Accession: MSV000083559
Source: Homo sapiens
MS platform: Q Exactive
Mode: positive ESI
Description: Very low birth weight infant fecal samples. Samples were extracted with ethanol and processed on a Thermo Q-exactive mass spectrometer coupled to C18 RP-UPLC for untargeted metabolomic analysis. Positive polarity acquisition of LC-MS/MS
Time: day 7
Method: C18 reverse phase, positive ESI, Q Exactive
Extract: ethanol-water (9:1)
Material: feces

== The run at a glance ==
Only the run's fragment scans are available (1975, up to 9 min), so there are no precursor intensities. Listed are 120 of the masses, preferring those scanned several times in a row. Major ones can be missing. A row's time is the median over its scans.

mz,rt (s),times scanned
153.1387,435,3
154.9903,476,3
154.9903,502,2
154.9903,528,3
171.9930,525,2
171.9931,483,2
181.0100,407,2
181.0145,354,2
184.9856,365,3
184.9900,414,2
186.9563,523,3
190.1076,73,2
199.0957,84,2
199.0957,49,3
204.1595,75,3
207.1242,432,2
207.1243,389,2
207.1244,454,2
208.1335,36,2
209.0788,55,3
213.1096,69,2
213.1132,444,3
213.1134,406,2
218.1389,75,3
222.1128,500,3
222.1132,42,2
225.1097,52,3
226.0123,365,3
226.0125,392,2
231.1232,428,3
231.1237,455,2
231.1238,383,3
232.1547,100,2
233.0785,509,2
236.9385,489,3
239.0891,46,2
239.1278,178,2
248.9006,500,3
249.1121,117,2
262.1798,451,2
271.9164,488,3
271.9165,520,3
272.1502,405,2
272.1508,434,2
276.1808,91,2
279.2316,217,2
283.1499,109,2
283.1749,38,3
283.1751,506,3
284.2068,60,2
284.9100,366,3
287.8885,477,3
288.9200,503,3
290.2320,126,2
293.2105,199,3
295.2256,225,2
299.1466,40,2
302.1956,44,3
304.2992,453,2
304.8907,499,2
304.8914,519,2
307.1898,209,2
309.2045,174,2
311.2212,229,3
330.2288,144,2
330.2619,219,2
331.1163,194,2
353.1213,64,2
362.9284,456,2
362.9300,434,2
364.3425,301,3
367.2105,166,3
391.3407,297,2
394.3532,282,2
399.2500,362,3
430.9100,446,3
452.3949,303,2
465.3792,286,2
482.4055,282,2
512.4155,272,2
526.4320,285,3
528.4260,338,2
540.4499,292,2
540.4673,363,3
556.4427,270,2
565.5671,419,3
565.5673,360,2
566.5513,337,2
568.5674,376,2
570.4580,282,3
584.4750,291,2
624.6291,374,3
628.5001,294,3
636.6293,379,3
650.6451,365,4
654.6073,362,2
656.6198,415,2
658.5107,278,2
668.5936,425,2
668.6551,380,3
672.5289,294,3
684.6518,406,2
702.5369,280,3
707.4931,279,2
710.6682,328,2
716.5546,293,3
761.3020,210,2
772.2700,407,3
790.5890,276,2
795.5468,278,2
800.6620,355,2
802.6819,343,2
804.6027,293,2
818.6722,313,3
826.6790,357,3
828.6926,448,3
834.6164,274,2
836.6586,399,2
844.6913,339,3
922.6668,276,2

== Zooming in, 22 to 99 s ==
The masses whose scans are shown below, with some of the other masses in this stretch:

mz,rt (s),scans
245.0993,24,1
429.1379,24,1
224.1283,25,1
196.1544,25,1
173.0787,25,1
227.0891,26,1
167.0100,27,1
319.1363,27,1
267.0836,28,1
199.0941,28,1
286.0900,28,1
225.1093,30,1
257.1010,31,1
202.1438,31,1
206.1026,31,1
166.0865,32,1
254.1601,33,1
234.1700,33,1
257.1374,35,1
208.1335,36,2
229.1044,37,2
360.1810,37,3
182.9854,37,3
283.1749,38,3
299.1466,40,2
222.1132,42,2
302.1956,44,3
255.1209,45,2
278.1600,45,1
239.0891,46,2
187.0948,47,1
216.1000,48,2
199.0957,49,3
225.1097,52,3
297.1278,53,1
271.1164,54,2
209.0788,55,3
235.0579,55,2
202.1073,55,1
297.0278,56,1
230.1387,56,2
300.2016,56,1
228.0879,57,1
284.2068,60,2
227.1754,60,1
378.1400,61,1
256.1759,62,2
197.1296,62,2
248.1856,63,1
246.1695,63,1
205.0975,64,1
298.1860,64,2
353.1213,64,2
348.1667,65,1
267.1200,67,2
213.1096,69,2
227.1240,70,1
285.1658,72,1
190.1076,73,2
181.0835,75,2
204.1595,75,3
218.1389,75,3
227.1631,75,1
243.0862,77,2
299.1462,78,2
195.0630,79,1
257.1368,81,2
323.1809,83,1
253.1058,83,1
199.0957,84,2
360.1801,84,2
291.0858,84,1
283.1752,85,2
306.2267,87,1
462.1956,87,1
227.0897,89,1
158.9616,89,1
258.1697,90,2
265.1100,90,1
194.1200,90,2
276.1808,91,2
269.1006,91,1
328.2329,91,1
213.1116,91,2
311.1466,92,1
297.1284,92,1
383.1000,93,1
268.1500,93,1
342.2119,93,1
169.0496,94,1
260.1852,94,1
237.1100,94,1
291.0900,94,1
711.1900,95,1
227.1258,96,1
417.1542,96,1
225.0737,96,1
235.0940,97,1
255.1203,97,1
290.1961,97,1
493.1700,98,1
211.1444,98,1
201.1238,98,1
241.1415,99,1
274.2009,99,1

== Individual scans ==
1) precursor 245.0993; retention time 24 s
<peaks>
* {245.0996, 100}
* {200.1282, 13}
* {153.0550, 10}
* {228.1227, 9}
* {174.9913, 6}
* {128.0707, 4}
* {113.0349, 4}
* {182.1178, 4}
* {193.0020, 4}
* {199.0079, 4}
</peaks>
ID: Unknown.

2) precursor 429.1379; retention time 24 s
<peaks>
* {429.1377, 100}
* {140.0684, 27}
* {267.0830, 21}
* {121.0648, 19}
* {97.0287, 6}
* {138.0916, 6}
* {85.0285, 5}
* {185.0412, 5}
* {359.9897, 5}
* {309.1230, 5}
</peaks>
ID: Ion formula C17H26NaO11+; adduct and structure open. This scan alone may not settle the call.

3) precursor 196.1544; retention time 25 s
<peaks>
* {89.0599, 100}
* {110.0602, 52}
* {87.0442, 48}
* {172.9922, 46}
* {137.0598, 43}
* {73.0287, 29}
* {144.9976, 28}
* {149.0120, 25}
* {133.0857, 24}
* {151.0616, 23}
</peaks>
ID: Ion formula probably C8H22NO4+.

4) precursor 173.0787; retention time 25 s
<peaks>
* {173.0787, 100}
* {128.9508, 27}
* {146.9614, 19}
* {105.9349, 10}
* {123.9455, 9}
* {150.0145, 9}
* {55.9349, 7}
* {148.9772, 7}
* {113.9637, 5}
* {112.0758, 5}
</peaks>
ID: No confident match or formula.

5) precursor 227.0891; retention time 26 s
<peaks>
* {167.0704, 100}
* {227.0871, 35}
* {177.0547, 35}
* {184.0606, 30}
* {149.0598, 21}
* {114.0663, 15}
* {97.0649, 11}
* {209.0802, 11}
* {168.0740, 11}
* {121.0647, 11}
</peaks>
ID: Ion formula probably C9H16NaO5+. Another ion of the same compound would help confirm this. (p = 0.70).
Peak formulas, by exact mass:
97.0649 C6H9O+ loss of C3H7NaO4
121.0647 C8H9O+
149.0598 C9H9O2+
167.0704 C9H11O3+
227.0871 C9H16NaO5+ (precursor)

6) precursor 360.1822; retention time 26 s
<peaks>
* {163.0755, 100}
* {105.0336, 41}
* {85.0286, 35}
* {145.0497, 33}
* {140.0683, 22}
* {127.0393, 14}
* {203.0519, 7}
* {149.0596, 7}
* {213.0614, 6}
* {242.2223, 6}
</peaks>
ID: Tentatively Di(propylene glycol) dibenzoate, CC(COCC(C)OC(=O)c1ccccc1)OC(=O)c1ccccc1 or a related isomer (C20H22O5, [M+NH4]+). (p = 0.62). Class: Benzene and substituted derivatives.
Peak formulas, by exact mass:
85.0286 C4H5O2+
105.0336 C7H5O+
127.0393 C6H7O3+
145.0497 C6H9O4+
149.0596 C9H9O2+
163.0755 C10H11O2+ loss of C10H15NO3
Ranked candidates for C20H22O5 [M+NH4]+:
Di(propylene glycol) dibenzoate, CC(COCC(C)OC(=O)c1ccccc1)OC(=O)c1ccccc1: 31%
2-(2-benzoyloxypropoxy)propyl benzoate, CC(COC(=O)c1ccccc1)OCC(C)OC(=O)c1ccccc1: 17%
2-(1-benzoyloxypropan-2-yloxy)propyl benzoate, CC(COC(=O)c1ccccc1)OC(C)COC(=O)c1ccccc1: 9%
3-(3-benzoyloxypropoxy)propyl benzoate, O=C(OCCCOCCCOC(=O)c1ccccc1)c1ccccc1: 5%
not listed: 38%

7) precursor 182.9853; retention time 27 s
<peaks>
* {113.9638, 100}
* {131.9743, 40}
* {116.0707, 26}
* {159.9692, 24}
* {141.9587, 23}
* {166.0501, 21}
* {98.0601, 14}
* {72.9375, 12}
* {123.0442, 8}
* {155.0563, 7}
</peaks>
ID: Reads as iron adduct ion (FeC5H7N2O2+). This scan alone may not settle the call. (p = 0.91)

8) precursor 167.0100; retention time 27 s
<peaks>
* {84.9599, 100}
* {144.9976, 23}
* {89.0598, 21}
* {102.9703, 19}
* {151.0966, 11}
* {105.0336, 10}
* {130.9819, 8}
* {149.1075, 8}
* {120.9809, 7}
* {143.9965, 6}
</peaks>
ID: Likely inorganic or metal-containing ion. (p = 0.80)

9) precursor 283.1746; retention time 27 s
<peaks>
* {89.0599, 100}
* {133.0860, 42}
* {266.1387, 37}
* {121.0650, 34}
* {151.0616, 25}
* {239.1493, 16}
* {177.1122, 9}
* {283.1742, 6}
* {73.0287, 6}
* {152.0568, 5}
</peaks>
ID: [M+H]+ of C12H26O7, probably Hexaethylene glycol, OCCOCCOCCOCCOCCOCCO. (p = 0.77).
Peak formulas, by exact mass:
73.0287 C3H5O2+
89.0599 C4H9O2+ loss of C8H18O5
121.0650 C8H9O+
133.0860 C6H13O3+ loss of C6H14O4
177.1122 C8H17O4+ loss of C4H10O3
239.1493 C10H23O6+ loss of C2H4O
283.1742 C12H27O7+ (precursor)
Ranked candidates for C12H26O7 [M+H]+:
Hexaethylene glycol, OCCOCCOCCOCCOCCOCCO: 77%
not listed: 23%

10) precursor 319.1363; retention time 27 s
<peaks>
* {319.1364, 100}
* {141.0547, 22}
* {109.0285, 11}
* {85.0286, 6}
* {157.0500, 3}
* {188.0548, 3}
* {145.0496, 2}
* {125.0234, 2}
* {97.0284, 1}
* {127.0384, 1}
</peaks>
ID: Fragments with one fitting formula: 85.0286 C4H5O2+. Tentative formulas, best first: C12H24NaO8+, score 0.28.

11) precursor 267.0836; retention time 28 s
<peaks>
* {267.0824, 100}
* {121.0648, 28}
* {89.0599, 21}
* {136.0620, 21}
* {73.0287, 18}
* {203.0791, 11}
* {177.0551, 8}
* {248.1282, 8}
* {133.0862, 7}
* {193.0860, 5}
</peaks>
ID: Ion formula probably C11H16NaO6+. This scan alone may not settle the call. (p = 0.74).
Peak formulas, by exact mass:
73.0287 C3H5O2+ loss of C8H11NaO4
89.0599 C4H9O2+ loss of C7H7NaO4
121.0648 C8H9O+ loss of C3H7NaO5
133.0862 C6H13O3+ loss of C5H3NaO3
177.0551 C10H9O3+
193.0860 C11H13O3+
267.0824 C11H16NaO6+ (precursor)

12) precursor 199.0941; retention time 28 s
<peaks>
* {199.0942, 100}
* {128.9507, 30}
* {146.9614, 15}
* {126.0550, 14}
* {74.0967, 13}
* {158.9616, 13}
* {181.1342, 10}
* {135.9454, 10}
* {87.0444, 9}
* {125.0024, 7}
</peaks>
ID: Fragments with one fitting formula: 87.0444 C4H7O2+.

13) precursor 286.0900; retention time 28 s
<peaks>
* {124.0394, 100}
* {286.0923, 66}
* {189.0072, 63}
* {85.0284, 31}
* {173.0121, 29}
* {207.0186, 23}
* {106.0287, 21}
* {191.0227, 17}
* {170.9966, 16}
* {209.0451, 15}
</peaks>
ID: Ion formula probably C12H16NO7+. (p = 0.71).
Peak formulas, by exact mass:
85.0284 C4H5O2+
106.0287 C6H4NO+ loss of C6H12O6
124.0394 C6H6NO2+ loss of C6H10O5
209.0451 C10H9O5+ loss of C2H7NO2
286.0923 C12H16NO7+ (precursor)

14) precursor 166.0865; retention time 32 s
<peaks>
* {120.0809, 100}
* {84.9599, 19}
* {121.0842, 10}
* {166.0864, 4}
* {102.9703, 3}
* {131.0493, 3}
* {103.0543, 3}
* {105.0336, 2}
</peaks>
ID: Level 2: Phenylalanine | C9H11NO2 | [M+H]+ | NC(Cc1ccccc1)C(=O)O.
Peak formulas, by exact mass:
103.0543 C8H7+ loss of CH5NO2
120.0809 C8H10N+ loss of CH2O2
131.0493 C9H7O+ loss of H2O + NH3
166.0864 C9H12NO2+ (precursor)

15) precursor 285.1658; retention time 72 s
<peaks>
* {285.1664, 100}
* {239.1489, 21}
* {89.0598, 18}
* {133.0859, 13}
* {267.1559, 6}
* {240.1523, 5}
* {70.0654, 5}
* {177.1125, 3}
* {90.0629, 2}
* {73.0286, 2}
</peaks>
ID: C10H25N2O7+ fits the precursor's mass; [M+H]+ of C10H24N2O7. Structure not assigned.
Peak formulas, by exact mass:
70.0654 C4H8N+
73.0286 C3H5O2+
89.0598 C4H9O2+ loss of C6H16N2O5
133.0859 C6H13O3+ loss of C4H12N2O4
177.1125 C8H17O4+ loss of C2H8N2O3
267.1559 C10H23N2O6+ loss of H2O
285.1664 C10H25N2O7+ (precursor)

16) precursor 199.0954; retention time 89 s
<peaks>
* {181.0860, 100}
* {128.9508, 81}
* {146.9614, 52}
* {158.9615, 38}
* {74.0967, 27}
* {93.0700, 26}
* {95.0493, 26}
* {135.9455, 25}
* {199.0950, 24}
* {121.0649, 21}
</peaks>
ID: Ion C10H15O4+, likely [M+H]+ of C10H14O4; structure open. Much of the strong signal is not assigned to this ion.

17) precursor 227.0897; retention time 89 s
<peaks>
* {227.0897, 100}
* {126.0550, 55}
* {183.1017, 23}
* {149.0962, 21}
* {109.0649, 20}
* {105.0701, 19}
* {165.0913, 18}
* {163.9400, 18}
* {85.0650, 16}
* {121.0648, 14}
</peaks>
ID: Ion formula C9H16NaO5+; adduct and structure open. Another ion of the same compound would help confirm this.

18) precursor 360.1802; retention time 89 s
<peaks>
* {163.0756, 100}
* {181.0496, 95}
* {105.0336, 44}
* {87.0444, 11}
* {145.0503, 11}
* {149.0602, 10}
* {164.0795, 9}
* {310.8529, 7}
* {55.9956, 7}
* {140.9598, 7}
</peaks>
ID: [M+NH4]+ of C20H22O5; best candidate, uncertain: Di(propylene glycol) dibenzoate, CC(COCC(C)OC(=O)c1ccccc1)OC(=O)c1ccccc1. (p = 0.58).
Peak formulas, by exact mass:
87.0444 C4H7O2+
105.0336 C7H5O+
145.0503 C6H9O4+
149.0602 C9H9O2+
163.0756 C10H11O2+ loss of C10H15NO3
181.0496 C9H9O4+ loss of C11H17NO
Ranked candidates for C20H22O5 [M+NH4]+:
Di(propylene glycol) dibenzoate, CC(COCC(C)OC(=O)c1ccccc1)OC(=O)c1ccccc1: 58%
3-(3-benzoyloxypropoxy)propyl benzoate, O=C(OCCCOCCCOC(=O)c1ccccc1)c1ccccc1: 11%
2-(2-benzoyloxypropoxy)propyl benzoate, CC(COC(=O)c1ccccc1)OCC(C)OC(=O)c1ccccc1: 11%
not listed: 20%

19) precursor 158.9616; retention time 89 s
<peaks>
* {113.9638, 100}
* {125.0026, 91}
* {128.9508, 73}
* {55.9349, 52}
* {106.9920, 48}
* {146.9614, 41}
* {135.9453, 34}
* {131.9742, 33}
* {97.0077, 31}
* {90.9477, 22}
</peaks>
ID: Likely salt cluster ion. (p = 0.80)

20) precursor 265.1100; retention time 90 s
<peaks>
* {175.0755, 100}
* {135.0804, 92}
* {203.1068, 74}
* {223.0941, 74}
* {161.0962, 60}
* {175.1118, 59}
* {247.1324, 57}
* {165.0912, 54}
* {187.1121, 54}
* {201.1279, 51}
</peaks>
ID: Tentative formulas, best first: C14H18ClN2O+, score 0.62. If right, neutral C14H17ClN2O, [M+H]+. If C14H18ClN2O+: fragments: 201.1279 C14H17O+, 187.1121 C13H15O+, 175.1118 C12H15O+, 161.0962 C11H13O+, 135.0804 C9H11O+.

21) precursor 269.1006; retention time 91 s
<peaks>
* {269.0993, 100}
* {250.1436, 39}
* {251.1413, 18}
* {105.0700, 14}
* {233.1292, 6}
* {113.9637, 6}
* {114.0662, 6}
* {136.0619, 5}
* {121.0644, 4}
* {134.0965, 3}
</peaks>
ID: Fragments with one fitting formula: 134.0965 C9H12N+, 105.0700 C8H9+.

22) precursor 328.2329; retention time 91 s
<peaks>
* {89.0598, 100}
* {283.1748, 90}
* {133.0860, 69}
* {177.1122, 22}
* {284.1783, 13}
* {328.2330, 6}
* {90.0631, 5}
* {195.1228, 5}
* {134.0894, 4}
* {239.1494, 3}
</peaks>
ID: [M+NH4]+ of C14H30O7; best candidate, uncertain: CCOCCOCCOCCOCCOCCOCCO. (p = 0.63). Class: Organooxygen compounds.
Peak formulas, by exact mass:
89.0598 C4H9O2+
133.0860 C6H13O3+
177.1122 C8H17O4+
195.1228 C8H19O5+ loss of C6H15NO2
283.1748 C12H27O7+ loss of C2H7N
328.2330 C14H34NO7+ (precursor)
Ranked candidates for C14H30O7 [M+NH4]+:
CCOCCOCCOCCOCCOCCOCCO: 63%
not listed: 37%

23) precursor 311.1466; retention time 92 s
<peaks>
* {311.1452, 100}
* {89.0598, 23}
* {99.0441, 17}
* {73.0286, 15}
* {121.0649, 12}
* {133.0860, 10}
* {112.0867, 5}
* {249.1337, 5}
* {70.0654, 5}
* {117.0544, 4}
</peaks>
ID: Tentative formulas, best first: C12H19N6O4+, score 0.66. If right, neutral C12H18N6O4, [M+H]+. If C12H19N6O4+: assigned ions: 133.0860 C6H13O3+, 121.0649 C8H9O+, 117.0544 C5H9O3+, 112.0867 C5H10N3+, 99.0441 C5H7O2+, 89.0598 C4H9O2+, 73.0286 C3H5O2+, 70.0654 C4H8N+.

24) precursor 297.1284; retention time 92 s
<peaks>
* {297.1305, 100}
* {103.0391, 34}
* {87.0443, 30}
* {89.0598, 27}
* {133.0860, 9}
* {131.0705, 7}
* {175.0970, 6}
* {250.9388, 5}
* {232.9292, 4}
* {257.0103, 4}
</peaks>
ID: Tentative formulas, best first: C10H21N2O8+, score 0.84; C12H26O4PS+, score 0.09. If right, neutral C10H20N2O8, [M+H]+. If C10H21N2O8+: peaks explained: 175.0970 C8H15O4+, 133.0860 C6H13O3+, 131.0705 C6H11O3+, 103.0391 C4H7O3+, 89.0598 C4H9O2+, 87.0443 C4H7O2+.

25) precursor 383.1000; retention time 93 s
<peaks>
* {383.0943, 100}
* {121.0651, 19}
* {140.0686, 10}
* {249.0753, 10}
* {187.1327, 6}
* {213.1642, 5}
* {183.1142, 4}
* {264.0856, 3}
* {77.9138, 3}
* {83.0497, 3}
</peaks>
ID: Fragments with one fitting formula: 121.0651 C8H9O+, 83.0497 C5H7O+.

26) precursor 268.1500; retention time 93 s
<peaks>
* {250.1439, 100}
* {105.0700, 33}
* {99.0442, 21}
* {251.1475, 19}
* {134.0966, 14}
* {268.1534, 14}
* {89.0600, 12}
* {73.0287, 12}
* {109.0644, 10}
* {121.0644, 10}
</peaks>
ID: Fragments with one fitting formula: 134.0966 C9H12N+, 89.0600 C4H9O2+, 73.0287 C3H5O2+.

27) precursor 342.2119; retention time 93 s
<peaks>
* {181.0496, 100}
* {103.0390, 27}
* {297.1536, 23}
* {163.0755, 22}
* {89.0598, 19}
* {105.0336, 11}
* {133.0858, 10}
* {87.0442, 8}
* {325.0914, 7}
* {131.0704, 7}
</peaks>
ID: Ion formula probably C14H32NO8+. (p = 0.67).
Peak formulas, by exact mass:
87.0442 C4H7O2+
89.0598 C4H9O2+
103.0390 C4H7O3+
105.0336 C7H5O+
131.0704 C6H11O3+
133.0858 C6H13O3+
163.0755 C10H11O2+
181.0496 C9H9O4+
297.1536 C12H25O8+ loss of C2H7N

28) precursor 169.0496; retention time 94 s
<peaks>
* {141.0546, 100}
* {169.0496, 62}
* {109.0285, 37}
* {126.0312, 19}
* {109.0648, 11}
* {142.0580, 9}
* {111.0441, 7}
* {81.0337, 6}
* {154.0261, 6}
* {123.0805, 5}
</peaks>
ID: Ion C8H9O4+, likely [M+H]+ of C8H8O4; structure open. (p = 0.82).
Peak formulas, by exact mass:
81.0337 C5H5O+ loss of C3H4O3
109.0285 C6H5O2+ loss of C2H4O2
111.0441 C6H7O2+ loss of C2H2O2
126.0312 C6H6O3+•
141.0546 C7H9O3+ loss of CO
169.0496 C8H9O4+ (precursor)

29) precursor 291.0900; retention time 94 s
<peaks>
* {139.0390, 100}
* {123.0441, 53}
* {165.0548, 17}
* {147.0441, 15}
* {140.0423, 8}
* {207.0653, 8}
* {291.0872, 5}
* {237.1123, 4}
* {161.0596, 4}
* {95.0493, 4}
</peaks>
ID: Tentative formulas, best first: C12H19O6S+, score 0.57. If right, neutral C12H18O6S, [M+H]+. If C12H19O6S+: assigned product ions: 207.0653 C11H11O4+, 165.0548 C9H9O3+, 147.0441 C9H7O2+, 139.0390 C7H7O3+, 123.0441 C7H7O2+.

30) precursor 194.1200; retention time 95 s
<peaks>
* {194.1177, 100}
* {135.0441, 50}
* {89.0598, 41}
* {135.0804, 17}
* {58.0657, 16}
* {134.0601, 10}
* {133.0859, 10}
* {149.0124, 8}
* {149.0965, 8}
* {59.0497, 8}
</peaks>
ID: Ion C11H16NO2+, likely [M+H]+ of C11H15NO2; structure open. (p = 0.84).
Peak formulas, by exact mass:
58.0657 C3H8N+ loss of C8H8O2
59.0497 C3H7O+ loss of C8H9NO
134.0601 C8H8NO+ loss of C3H8O
135.0441 C8H7O2+ loss of C3H9N
135.0804 C9H11O+ loss of C2H5NO
149.0965 C10H13O+ loss of CH3NO
194.1177 C11H16NO2+ (precursor)

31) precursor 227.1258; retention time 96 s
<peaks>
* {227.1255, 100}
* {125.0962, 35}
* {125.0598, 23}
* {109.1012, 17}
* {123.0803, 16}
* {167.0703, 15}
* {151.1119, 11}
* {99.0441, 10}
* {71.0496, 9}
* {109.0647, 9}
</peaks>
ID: Ion formula probably C10H20NaO4+. This spectrum alone may not be enough to confirm it. (p = 0.68).
Peak formulas, by exact mass:
71.0496 C4H7O+ loss of C6H13NaO3
99.0441 C5H7O2+
109.0647 C7H9O+
109.1012 C8H13+
123.0803 C8H11O+
125.0598 C7H9O2+
125.0962 C8H13O+
151.1119 C10H15O+
227.1255 C10H20NaO4+ (precursor)

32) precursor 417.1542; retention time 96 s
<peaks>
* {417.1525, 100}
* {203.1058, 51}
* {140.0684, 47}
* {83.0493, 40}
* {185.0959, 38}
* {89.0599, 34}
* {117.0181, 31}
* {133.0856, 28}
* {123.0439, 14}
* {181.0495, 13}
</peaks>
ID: Fragments with one fitting formula: 89.0599 C4H9O2+. Possible markers: 89.0599 (polyethylene glycol unit).

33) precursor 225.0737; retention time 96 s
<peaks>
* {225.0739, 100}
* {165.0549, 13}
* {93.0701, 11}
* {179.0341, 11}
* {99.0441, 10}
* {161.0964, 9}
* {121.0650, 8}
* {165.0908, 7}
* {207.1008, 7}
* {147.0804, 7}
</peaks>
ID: Ion C9H14NaO5+, likely [M+Na]+ of C9H14O5; structure open. This scan alone may not settle the call. (p = 0.72).
Peak formulas, by exact mass:
93.0701 C7H9+ loss of C2H5NaO5
99.0441 C5H7O2+ loss of C4H7NaO3
121.0650 C8H9O+
165.0549 C9H9O3+
225.0739 C9H14NaO5+ (precursor)

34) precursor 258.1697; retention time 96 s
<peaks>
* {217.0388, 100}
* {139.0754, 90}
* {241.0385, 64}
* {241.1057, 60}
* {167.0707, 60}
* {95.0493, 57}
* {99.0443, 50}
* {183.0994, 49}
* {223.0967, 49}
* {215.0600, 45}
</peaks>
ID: Ion formula C13H24NO4+; adduct and structure open. (p = 0.92).
Peak formulas, by exact mass:
95.0493 C6H7O+ loss of C7H17NO3
99.0443 C5H7O2+ loss of C8H17NO2
139.0754 C8H11O2+ loss of C5H13NO2

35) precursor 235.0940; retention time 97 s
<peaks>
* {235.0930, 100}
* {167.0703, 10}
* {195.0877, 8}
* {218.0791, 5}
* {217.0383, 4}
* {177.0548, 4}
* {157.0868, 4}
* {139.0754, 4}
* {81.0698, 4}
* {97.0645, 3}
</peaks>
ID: Fragments with one fitting formula: 157.0868 C8H13O3+, 81.0698 C6H9+.

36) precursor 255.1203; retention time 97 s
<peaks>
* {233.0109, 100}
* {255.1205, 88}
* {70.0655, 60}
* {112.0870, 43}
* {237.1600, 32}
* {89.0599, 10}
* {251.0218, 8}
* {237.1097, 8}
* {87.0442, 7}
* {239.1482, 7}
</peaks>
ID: Fragments with one fitting formula: 89.0599 C4H9O2+, 87.0442 C4H7O2+, 70.0655 C4H8N+. Possible markers: 70.0655 (proline immonium).

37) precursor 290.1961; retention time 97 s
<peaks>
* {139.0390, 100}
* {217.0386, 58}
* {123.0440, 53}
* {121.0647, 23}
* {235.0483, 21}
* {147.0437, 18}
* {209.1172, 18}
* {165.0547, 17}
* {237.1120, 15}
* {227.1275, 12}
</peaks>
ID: Ion formula probably C14H28NO5+. (p = 0.60).
Peak formulas, by exact mass:
121.0647 C8H9O+
123.0440 C7H7O2+
139.0390 C7H7O3+
147.0437 C9H7O2+
209.1172 C12H17O3+
227.1275 C12H19O4+

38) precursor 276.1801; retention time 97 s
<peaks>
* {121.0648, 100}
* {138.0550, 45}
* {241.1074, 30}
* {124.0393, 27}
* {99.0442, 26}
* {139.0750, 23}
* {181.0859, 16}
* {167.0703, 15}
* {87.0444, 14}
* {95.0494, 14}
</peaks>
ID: Ion formula probably C13H26NO5+. (p = 0.76).
Peak formulas, by exact mass:
87.0444 C4H7O2+ loss of C9H19NO3
95.0494 C6H7O+
99.0442 C5H7O2+ loss of C8H19NO3
121.0648 C8H9O+
139.0750 C8H11O2+
181.0859 C10H13O3+

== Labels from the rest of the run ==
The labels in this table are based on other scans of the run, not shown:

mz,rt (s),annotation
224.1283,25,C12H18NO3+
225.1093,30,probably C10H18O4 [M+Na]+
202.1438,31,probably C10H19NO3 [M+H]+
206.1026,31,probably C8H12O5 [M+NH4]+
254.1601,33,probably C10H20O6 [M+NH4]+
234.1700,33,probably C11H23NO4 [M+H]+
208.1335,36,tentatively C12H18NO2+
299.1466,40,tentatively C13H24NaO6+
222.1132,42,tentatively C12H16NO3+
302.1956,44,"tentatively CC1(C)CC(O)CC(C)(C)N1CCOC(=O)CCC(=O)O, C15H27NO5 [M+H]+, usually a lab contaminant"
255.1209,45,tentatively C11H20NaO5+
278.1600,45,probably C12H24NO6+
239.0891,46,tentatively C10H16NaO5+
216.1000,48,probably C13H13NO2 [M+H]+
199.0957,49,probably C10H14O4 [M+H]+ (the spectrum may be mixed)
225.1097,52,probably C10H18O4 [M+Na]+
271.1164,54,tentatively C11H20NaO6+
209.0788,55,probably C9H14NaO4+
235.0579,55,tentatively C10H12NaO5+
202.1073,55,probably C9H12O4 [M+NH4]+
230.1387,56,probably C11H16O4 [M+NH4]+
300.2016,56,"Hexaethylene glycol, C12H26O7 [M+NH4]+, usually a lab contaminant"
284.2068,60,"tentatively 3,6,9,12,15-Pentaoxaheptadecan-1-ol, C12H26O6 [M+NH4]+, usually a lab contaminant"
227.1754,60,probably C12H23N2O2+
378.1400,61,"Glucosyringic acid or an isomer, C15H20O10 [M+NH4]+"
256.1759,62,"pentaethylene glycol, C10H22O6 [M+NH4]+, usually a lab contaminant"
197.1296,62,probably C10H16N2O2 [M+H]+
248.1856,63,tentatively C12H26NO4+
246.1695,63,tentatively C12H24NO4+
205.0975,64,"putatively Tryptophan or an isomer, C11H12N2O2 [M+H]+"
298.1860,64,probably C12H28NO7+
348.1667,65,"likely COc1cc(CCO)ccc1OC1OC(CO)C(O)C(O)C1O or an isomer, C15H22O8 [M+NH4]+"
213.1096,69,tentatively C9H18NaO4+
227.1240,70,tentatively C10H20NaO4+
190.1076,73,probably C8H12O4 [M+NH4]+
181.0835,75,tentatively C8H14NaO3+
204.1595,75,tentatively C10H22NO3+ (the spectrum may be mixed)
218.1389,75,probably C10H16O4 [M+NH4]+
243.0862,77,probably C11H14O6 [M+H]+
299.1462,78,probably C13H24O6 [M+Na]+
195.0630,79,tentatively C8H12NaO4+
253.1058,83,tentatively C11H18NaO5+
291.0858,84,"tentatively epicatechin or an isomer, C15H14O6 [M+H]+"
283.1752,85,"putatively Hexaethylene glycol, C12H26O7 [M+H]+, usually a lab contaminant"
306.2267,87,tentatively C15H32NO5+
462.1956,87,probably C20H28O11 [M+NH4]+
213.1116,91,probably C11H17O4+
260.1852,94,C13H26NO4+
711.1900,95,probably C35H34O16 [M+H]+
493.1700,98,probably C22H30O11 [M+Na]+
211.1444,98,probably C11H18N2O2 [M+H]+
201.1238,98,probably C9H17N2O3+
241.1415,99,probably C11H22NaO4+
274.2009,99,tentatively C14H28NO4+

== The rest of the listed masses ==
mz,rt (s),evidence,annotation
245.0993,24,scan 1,unknown
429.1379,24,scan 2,probably C17H26NaO11+
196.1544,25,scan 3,tentatively C8H22NO4+
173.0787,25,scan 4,unknown
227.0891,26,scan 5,tentatively C9H16NaO5+
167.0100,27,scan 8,probably an inorganic or metal-containing ion
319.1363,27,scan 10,unknown
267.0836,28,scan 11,tentatively C11H16NaO6+
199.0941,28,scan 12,unknown
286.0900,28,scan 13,tentatively C12H16NO7+
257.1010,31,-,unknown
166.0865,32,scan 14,"putatively Phenylalanine, C9H11NO2 [M+H]+"
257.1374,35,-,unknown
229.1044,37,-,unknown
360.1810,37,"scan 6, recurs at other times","tentatively Di(propylene glycol) dibenzoate or an isomer, C20H22O5 [M+NH4]+, usually a lab contaminant (perhaps background, or a peak's tail)"
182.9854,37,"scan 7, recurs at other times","probably an iron adduct ion (perhaps background, or a peak's tail)"
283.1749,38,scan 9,"likely Hexaethylene glycol, C12H26O7 [M+H]+, usually a lab contaminant"
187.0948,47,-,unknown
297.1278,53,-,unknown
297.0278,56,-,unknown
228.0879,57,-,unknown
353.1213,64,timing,probably [M+Na]+ of the molecule that gives 348.1667 (likely COc1cc(CCO)ccc1OC1OC(CO)C(O)C(O)C1O or an isomer)
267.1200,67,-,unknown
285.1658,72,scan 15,probably C10H24N2O7 [M+H]+
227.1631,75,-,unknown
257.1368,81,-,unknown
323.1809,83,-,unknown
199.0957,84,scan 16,probably C10H14O4 [M+H]+ (the spectrum may be mixed)
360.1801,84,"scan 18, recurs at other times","tentatively Di(propylene glycol) dibenzoate, C20H22O5 [M+NH4]+, usually a lab contaminant (perhaps background, or a peak's tail)"
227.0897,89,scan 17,probably C9H16NaO5+
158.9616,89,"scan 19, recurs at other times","probably a salt cluster ion (perhaps background, or a peak's tail)"
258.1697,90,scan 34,C13H24NO4+
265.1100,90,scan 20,unknown
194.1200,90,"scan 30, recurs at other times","probably C11H15NO2 [M+H]+ (perhaps background, or a peak's tail)"
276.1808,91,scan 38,tentatively C13H26NO5+
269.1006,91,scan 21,unknown
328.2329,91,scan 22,"tentatively CCOCCOCCOCCOCCOCCOCCO, C14H30O7 [M+NH4]+, usually a lab contaminant"
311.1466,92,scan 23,unknown
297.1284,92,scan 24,unknown
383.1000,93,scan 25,unknown
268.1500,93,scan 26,unknown
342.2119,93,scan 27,tentatively C14H32NO8+
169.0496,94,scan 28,probably C8H8O4 [M+H]+
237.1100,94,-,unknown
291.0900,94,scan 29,unknown
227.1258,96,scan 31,tentatively C10H20NaO4+
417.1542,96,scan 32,unknown
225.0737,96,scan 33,probably C9H14O5 [M+Na]+
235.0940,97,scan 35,unknown
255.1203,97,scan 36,unknown
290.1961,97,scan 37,tentatively C14H28NO5+

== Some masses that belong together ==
- At 65 s, 2 masses probably come from one molecule, likely COc1cc(CCO)ccc1OC1OC(CO)C(O)C(O)C1O or an isomer (C15H22O8): 348.1667 [M+NH4]+ and 353.1213 [M+Na]+.